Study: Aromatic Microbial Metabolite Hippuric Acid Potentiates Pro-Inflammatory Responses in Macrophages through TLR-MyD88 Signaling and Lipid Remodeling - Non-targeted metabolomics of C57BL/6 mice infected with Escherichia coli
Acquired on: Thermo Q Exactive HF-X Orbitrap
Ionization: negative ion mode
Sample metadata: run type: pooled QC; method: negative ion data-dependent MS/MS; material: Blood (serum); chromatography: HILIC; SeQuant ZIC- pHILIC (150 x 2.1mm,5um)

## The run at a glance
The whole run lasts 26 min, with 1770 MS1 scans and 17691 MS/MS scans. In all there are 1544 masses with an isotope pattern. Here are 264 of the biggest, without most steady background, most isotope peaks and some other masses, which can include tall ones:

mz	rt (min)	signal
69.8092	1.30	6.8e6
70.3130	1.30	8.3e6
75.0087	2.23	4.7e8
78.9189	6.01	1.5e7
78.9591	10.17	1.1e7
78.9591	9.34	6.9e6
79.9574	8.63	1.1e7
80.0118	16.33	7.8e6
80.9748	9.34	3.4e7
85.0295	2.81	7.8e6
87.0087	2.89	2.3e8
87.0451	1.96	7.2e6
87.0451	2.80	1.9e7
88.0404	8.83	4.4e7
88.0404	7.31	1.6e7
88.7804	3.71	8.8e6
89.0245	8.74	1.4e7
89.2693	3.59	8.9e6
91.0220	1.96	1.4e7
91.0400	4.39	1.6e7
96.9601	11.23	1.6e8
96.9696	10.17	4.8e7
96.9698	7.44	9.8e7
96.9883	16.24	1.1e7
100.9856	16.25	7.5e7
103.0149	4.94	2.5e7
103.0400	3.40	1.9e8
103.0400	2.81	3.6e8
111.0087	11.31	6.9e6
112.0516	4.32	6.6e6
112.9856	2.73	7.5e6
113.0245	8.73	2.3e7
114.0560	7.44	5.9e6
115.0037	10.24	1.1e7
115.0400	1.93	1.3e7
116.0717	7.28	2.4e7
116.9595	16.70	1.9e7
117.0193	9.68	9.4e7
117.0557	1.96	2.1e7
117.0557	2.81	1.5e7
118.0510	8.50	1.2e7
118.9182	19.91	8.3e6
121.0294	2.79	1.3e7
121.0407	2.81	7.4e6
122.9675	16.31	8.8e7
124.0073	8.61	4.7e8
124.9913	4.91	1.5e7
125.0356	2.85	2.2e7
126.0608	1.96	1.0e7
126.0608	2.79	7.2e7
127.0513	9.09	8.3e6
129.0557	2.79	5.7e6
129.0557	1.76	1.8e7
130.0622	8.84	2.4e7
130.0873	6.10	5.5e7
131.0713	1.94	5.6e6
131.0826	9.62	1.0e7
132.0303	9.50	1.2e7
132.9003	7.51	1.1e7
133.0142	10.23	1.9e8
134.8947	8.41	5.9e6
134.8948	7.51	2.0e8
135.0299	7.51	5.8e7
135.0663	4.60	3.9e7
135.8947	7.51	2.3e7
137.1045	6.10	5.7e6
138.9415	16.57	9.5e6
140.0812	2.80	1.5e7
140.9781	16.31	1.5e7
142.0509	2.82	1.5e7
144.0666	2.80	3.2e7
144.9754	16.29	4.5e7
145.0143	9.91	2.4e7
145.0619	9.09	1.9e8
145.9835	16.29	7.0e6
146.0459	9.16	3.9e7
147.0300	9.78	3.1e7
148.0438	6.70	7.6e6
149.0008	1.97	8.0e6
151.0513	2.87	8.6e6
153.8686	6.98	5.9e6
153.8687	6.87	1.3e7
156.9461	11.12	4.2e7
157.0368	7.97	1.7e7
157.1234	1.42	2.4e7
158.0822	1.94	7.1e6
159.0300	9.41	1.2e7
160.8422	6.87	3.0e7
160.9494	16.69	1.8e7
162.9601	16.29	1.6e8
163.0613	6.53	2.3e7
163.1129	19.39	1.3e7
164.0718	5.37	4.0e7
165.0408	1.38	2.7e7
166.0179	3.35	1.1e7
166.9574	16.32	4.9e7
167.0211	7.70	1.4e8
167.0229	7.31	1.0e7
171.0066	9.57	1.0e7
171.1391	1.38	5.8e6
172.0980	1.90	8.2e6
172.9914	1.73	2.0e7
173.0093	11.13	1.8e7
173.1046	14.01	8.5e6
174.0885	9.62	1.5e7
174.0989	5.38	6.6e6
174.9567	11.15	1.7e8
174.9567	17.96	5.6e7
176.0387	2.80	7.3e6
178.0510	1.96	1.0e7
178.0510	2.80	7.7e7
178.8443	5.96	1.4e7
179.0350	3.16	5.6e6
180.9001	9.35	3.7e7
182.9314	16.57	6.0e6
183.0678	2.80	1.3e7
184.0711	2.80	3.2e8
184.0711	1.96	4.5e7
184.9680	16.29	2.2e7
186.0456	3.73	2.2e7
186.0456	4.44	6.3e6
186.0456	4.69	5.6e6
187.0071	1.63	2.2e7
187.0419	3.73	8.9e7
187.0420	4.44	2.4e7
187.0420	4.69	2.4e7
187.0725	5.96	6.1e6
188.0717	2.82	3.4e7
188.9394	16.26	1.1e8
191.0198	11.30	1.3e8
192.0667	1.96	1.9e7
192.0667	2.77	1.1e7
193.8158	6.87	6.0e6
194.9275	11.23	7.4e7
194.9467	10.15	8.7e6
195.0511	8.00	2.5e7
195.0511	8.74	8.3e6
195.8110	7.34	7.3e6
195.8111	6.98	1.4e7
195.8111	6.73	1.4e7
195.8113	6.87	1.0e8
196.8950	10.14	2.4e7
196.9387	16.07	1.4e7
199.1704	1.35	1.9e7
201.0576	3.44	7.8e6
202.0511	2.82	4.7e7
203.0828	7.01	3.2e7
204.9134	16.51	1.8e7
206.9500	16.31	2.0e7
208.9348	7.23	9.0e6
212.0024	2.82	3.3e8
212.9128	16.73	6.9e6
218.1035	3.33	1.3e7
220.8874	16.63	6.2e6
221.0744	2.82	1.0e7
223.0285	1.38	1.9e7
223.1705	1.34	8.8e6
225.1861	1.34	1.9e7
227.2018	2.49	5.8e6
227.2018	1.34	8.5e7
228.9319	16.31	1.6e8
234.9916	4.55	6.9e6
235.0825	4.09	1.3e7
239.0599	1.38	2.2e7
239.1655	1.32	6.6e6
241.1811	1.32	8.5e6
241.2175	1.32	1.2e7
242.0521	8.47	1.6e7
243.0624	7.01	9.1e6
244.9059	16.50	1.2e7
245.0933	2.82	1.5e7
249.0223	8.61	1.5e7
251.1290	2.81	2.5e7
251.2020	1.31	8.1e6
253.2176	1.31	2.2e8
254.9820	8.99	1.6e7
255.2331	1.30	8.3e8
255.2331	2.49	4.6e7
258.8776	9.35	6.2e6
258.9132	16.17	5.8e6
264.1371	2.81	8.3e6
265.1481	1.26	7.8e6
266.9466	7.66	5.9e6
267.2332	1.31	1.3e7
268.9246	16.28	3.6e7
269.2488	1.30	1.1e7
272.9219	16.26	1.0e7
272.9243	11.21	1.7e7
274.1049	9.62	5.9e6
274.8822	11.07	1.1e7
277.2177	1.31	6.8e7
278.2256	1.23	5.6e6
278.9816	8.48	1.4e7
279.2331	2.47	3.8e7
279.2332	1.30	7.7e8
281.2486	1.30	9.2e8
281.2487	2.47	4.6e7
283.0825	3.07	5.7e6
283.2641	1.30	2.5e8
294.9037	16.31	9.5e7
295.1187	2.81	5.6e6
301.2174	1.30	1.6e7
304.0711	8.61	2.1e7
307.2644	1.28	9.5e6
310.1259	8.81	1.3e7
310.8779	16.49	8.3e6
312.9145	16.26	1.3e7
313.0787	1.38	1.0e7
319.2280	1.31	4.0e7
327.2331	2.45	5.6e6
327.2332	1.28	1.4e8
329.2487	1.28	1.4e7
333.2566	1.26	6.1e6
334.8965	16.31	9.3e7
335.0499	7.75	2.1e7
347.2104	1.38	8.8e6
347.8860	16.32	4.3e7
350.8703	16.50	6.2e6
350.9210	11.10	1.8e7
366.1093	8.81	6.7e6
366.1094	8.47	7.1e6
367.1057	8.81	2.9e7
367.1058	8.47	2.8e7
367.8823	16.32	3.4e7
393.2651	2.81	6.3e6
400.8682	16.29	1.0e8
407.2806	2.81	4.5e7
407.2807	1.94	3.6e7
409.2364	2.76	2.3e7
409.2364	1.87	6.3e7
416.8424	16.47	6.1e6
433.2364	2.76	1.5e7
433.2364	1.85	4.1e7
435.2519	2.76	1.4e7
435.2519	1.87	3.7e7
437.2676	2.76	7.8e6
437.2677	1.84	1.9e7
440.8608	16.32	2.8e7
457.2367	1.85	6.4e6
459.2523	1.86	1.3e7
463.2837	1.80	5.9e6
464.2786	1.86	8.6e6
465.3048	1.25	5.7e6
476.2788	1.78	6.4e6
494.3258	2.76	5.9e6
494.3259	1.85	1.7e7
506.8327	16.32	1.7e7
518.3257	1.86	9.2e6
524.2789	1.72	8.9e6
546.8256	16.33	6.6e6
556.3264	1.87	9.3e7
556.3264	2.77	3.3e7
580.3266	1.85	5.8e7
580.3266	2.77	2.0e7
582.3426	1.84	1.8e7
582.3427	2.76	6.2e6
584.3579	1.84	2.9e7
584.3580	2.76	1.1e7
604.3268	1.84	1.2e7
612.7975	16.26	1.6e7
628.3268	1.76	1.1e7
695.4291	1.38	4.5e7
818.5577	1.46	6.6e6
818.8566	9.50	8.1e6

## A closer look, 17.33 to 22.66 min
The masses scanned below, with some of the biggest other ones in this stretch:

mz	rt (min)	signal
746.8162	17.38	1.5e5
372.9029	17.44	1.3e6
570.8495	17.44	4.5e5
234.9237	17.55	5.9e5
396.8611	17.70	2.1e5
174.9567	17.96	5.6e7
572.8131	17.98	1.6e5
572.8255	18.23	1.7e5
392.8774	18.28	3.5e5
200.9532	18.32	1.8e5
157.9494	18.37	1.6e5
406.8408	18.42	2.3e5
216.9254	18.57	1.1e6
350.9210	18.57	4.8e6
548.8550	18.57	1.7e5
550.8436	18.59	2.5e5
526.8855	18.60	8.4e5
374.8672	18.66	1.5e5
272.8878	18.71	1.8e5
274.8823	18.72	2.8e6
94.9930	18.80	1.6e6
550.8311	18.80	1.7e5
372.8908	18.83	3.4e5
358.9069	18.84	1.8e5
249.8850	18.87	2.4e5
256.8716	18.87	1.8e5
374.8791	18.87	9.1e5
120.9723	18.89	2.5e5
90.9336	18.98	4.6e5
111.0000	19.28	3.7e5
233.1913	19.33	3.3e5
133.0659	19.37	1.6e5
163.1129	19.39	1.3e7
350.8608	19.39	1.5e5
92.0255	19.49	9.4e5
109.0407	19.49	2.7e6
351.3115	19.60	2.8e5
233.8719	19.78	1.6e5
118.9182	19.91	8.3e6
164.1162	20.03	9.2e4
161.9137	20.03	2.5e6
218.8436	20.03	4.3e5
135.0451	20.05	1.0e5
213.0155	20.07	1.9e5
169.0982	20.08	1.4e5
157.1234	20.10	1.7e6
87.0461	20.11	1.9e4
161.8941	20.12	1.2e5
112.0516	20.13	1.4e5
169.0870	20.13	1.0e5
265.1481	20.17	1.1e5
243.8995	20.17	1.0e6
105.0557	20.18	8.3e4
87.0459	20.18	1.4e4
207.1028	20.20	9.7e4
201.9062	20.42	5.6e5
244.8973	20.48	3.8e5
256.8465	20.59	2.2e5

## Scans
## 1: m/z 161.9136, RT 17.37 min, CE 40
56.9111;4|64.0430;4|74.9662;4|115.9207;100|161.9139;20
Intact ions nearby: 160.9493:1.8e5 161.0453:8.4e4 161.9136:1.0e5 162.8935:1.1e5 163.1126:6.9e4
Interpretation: Likely inorganic or metal-containing ion.

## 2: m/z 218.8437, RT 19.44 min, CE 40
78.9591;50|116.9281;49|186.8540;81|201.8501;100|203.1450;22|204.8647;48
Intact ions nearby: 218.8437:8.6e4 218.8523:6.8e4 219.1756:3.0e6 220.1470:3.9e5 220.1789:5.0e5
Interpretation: Likely inorganic or metal-containing ion. The spectrum may be mixed.

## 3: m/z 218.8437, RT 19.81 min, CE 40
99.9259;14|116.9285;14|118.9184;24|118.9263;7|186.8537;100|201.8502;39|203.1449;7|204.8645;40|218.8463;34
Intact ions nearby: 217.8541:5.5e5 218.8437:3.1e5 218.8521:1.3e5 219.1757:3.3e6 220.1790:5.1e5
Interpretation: Likely inorganic or metal-containing ion. The spectrum may be mixed.

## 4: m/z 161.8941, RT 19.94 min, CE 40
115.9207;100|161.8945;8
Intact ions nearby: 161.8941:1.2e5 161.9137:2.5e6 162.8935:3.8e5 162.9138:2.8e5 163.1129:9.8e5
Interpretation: Likely inorganic or metal-containing ion. The spectrum may be mixed.

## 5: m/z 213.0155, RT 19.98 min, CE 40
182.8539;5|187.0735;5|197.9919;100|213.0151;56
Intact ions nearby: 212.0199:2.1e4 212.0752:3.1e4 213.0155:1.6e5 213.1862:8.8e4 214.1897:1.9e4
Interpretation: Ion C7H5N2O6-, likely [M-H]- of C7H6N2O6; structure open.
Ranked candidates for C7H6N2O6 [M-H]-: 2-Methoxy-4,6-dinitrophenol, COc1cc([N+](=O)[O-])cc([N+](=O)[O-])c1O 0.11 | COc1cc([N+](=O)[O-])c(O)cc1[N+](=O)[O-] (in silico) 0.07 | 3,5-dinitroguaiacol, COc1c(O)cc([N+](=O)[O-])cc1[N+](=O)[O-] 0.05 | something else 0.77

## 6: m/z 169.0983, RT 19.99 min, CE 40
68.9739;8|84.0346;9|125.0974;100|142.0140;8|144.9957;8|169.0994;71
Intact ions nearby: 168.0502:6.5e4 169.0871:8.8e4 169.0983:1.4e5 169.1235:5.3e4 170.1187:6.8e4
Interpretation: Best ion formula, uncertain: C8H13N2O2-. The spectrum may be mixed.

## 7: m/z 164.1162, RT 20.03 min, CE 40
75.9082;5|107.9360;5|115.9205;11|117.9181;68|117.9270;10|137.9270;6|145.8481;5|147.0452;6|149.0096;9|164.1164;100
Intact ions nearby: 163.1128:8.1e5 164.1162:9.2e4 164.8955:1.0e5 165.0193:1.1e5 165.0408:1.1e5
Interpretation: Best ion formula, uncertain: C11H15O-. The selected precursor is its M+1 isotope peak. The spectrum may be mixed.

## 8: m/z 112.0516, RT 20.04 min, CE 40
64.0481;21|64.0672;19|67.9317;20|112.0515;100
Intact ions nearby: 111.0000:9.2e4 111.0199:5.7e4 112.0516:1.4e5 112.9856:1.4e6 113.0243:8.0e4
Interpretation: Best ion formula, uncertain: C4H6N3O-.

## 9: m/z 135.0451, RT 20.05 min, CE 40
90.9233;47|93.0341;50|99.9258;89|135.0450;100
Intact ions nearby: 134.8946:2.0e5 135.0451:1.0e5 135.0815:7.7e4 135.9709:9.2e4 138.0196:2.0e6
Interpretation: Best ion formula, uncertain: C8H7O2-. The spectrum may be mixed.

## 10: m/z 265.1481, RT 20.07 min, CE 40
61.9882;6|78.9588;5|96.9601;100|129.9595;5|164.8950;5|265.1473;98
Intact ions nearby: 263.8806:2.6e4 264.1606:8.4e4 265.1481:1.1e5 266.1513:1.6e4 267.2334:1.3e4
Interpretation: Tentatively Dodecyl sulfate, CCCCCCCCCCCCOS(=O)(=O)O or a related isomer (C12H26O4S, [M-H]-). Likely class: Organic sulfuric acids and derivatives.

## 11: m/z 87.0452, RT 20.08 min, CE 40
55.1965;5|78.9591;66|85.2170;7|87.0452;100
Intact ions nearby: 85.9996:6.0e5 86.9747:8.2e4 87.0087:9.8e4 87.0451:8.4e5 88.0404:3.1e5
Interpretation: Best ion formula, uncertain: C4H7O2-. Another ion of the same compound would help confirm this.

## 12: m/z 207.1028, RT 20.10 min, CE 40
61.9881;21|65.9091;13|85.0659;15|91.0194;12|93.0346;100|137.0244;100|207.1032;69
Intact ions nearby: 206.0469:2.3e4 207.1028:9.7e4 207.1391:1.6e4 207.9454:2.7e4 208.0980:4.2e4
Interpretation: Fragments: 137.0244 C7H5O3-, 93.0346 C6H5O-. The ion is C12H15O3-. Likely class: Benzene and substituted derivatives.

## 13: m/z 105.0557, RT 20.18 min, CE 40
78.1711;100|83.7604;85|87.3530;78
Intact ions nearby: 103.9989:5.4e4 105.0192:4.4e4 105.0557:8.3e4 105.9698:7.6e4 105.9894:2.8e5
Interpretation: Best ion formula, uncertain: C4H9O3-. A better scan would help confirm this. Some main peaks are unassigned, so the spectrum may be mixed.

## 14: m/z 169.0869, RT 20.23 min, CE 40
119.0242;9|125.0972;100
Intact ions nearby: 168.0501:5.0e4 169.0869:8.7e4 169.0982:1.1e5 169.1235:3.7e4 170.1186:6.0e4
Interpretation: Ion C9H13O3-, likely [M-H]- of C9H14O3; structure open. A better scan would help confirm this. The spectrum may be mixed.

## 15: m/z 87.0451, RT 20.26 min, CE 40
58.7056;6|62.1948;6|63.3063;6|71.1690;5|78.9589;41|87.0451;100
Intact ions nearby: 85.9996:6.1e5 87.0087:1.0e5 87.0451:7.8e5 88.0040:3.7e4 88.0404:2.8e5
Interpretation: Best ion formula, uncertain: C4H7O2-. Another ion of the same compound would help confirm this.

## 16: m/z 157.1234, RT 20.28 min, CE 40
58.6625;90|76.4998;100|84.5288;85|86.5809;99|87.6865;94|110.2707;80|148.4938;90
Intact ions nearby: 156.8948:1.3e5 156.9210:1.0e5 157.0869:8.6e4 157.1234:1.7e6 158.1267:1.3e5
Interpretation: Best ion formula, uncertain: C9H17O2-. A better scan would help confirm this. Some main peaks are unassigned, so the spectrum may be mixed.

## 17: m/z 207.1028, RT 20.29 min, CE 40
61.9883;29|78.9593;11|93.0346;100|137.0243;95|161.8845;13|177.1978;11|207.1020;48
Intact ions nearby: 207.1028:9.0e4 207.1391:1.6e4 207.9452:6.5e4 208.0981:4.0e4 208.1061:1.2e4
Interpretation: Assigned ions: 137.0243 C7H5O3-, 93.0346 C6H5O-. The ion is C12H15O3-. Likely class: Benzene and substituted derivatives.

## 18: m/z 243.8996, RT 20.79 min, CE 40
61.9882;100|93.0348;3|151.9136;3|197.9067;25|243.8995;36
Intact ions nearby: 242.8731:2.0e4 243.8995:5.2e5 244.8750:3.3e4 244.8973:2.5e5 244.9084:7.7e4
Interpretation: Likely inorganic or metal-containing ion. A better scan would help confirm this.

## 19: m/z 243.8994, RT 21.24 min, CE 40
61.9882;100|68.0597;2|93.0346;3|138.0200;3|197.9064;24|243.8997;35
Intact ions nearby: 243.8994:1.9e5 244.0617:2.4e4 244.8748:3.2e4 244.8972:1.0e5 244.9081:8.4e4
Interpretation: Likely inorganic or metal-containing ion. A better scan would help confirm this.

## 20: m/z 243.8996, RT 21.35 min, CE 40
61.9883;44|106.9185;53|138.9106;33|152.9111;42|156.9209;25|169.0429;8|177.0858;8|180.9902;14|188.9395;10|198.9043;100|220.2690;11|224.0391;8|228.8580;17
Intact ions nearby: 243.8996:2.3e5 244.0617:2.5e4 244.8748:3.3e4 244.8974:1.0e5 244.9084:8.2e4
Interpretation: Likely inorganic or metal-containing ion.

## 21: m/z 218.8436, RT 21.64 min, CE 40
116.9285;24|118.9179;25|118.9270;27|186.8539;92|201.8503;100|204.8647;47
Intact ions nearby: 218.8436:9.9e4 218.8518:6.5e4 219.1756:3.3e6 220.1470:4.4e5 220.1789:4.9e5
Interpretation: Likely inorganic or metal-containing ion. The spectrum may be mixed.

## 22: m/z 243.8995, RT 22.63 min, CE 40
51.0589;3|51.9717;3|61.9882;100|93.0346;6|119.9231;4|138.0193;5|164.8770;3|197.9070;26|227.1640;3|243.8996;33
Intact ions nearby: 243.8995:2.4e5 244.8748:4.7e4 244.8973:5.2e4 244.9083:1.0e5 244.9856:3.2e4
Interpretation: Not annotated.

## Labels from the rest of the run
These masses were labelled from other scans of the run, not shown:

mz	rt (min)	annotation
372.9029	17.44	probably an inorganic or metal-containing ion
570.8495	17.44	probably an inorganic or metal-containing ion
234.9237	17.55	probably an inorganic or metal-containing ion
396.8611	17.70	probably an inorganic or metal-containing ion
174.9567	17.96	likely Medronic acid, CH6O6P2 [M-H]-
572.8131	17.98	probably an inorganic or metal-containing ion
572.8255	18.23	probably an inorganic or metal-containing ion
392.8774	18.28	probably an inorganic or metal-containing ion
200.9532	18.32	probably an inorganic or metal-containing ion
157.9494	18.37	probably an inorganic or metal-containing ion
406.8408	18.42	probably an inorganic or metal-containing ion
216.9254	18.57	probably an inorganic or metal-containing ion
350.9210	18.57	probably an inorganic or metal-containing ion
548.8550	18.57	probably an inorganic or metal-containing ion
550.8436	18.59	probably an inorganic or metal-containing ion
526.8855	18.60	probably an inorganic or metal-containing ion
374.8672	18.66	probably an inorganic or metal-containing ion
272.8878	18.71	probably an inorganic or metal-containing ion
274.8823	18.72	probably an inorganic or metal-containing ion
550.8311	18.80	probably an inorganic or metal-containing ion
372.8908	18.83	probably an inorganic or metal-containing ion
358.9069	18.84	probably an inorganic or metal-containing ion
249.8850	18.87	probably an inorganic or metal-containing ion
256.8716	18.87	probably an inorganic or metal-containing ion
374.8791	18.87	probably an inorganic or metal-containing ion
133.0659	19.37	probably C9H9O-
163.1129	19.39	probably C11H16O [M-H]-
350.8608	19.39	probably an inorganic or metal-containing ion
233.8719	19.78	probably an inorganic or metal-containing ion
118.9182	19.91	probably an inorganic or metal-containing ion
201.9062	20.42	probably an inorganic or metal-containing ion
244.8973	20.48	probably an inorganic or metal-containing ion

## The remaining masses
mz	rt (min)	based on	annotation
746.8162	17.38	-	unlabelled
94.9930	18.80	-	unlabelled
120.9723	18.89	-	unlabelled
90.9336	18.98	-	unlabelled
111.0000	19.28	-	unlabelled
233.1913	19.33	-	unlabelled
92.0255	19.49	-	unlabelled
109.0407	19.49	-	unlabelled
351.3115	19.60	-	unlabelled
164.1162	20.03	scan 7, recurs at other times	perhaps an isotope peak of C11H15O- (perhaps background, or a peak's tail)
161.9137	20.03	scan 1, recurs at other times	probably an inorganic or metal-containing ion (perhaps background, or a peak's tail)
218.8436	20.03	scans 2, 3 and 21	probably an inorganic or metal-containing ion
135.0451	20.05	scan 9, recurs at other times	tentatively C8H7O2- (the spectrum may be mixed) (perhaps background, or a peak's tail)
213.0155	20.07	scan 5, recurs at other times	probably C7H6N2O6 [M-H]- (perhaps background, or a peak's tail)
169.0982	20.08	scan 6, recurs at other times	tentatively C8H13N2O2- (the spectrum may be mixed) (perhaps background, or a peak's tail)
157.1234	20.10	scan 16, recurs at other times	tentatively C9H17O2- (the spectrum may be mixed) (perhaps background, or a peak's tail)
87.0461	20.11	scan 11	tentatively C4H7O2-
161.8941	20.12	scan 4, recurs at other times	probably an inorganic or metal-containing ion (perhaps background, or a peak's tail)
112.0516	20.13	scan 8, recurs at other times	tentatively C4H6N3O- (perhaps background, or a peak's tail)
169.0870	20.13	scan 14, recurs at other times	probably C9H14O3 [M-H]- (the spectrum may be mixed) (perhaps background, or a peak's tail)
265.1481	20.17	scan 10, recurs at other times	tentatively Dodecyl sulfate or an isomer, C12H26O4S [M-H]-, usually a lab contaminant (perhaps background, or a peak's tail)
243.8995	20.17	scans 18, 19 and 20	probably an inorganic or metal-containing ion
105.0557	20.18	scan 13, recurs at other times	tentatively C4H9O3- (the spectrum may be mixed) (perhaps background, or a peak's tail)
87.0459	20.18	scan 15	tentatively C4H7O2-
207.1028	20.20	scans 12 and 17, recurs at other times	C12H15O3- (perhaps background, or a peak's tail)
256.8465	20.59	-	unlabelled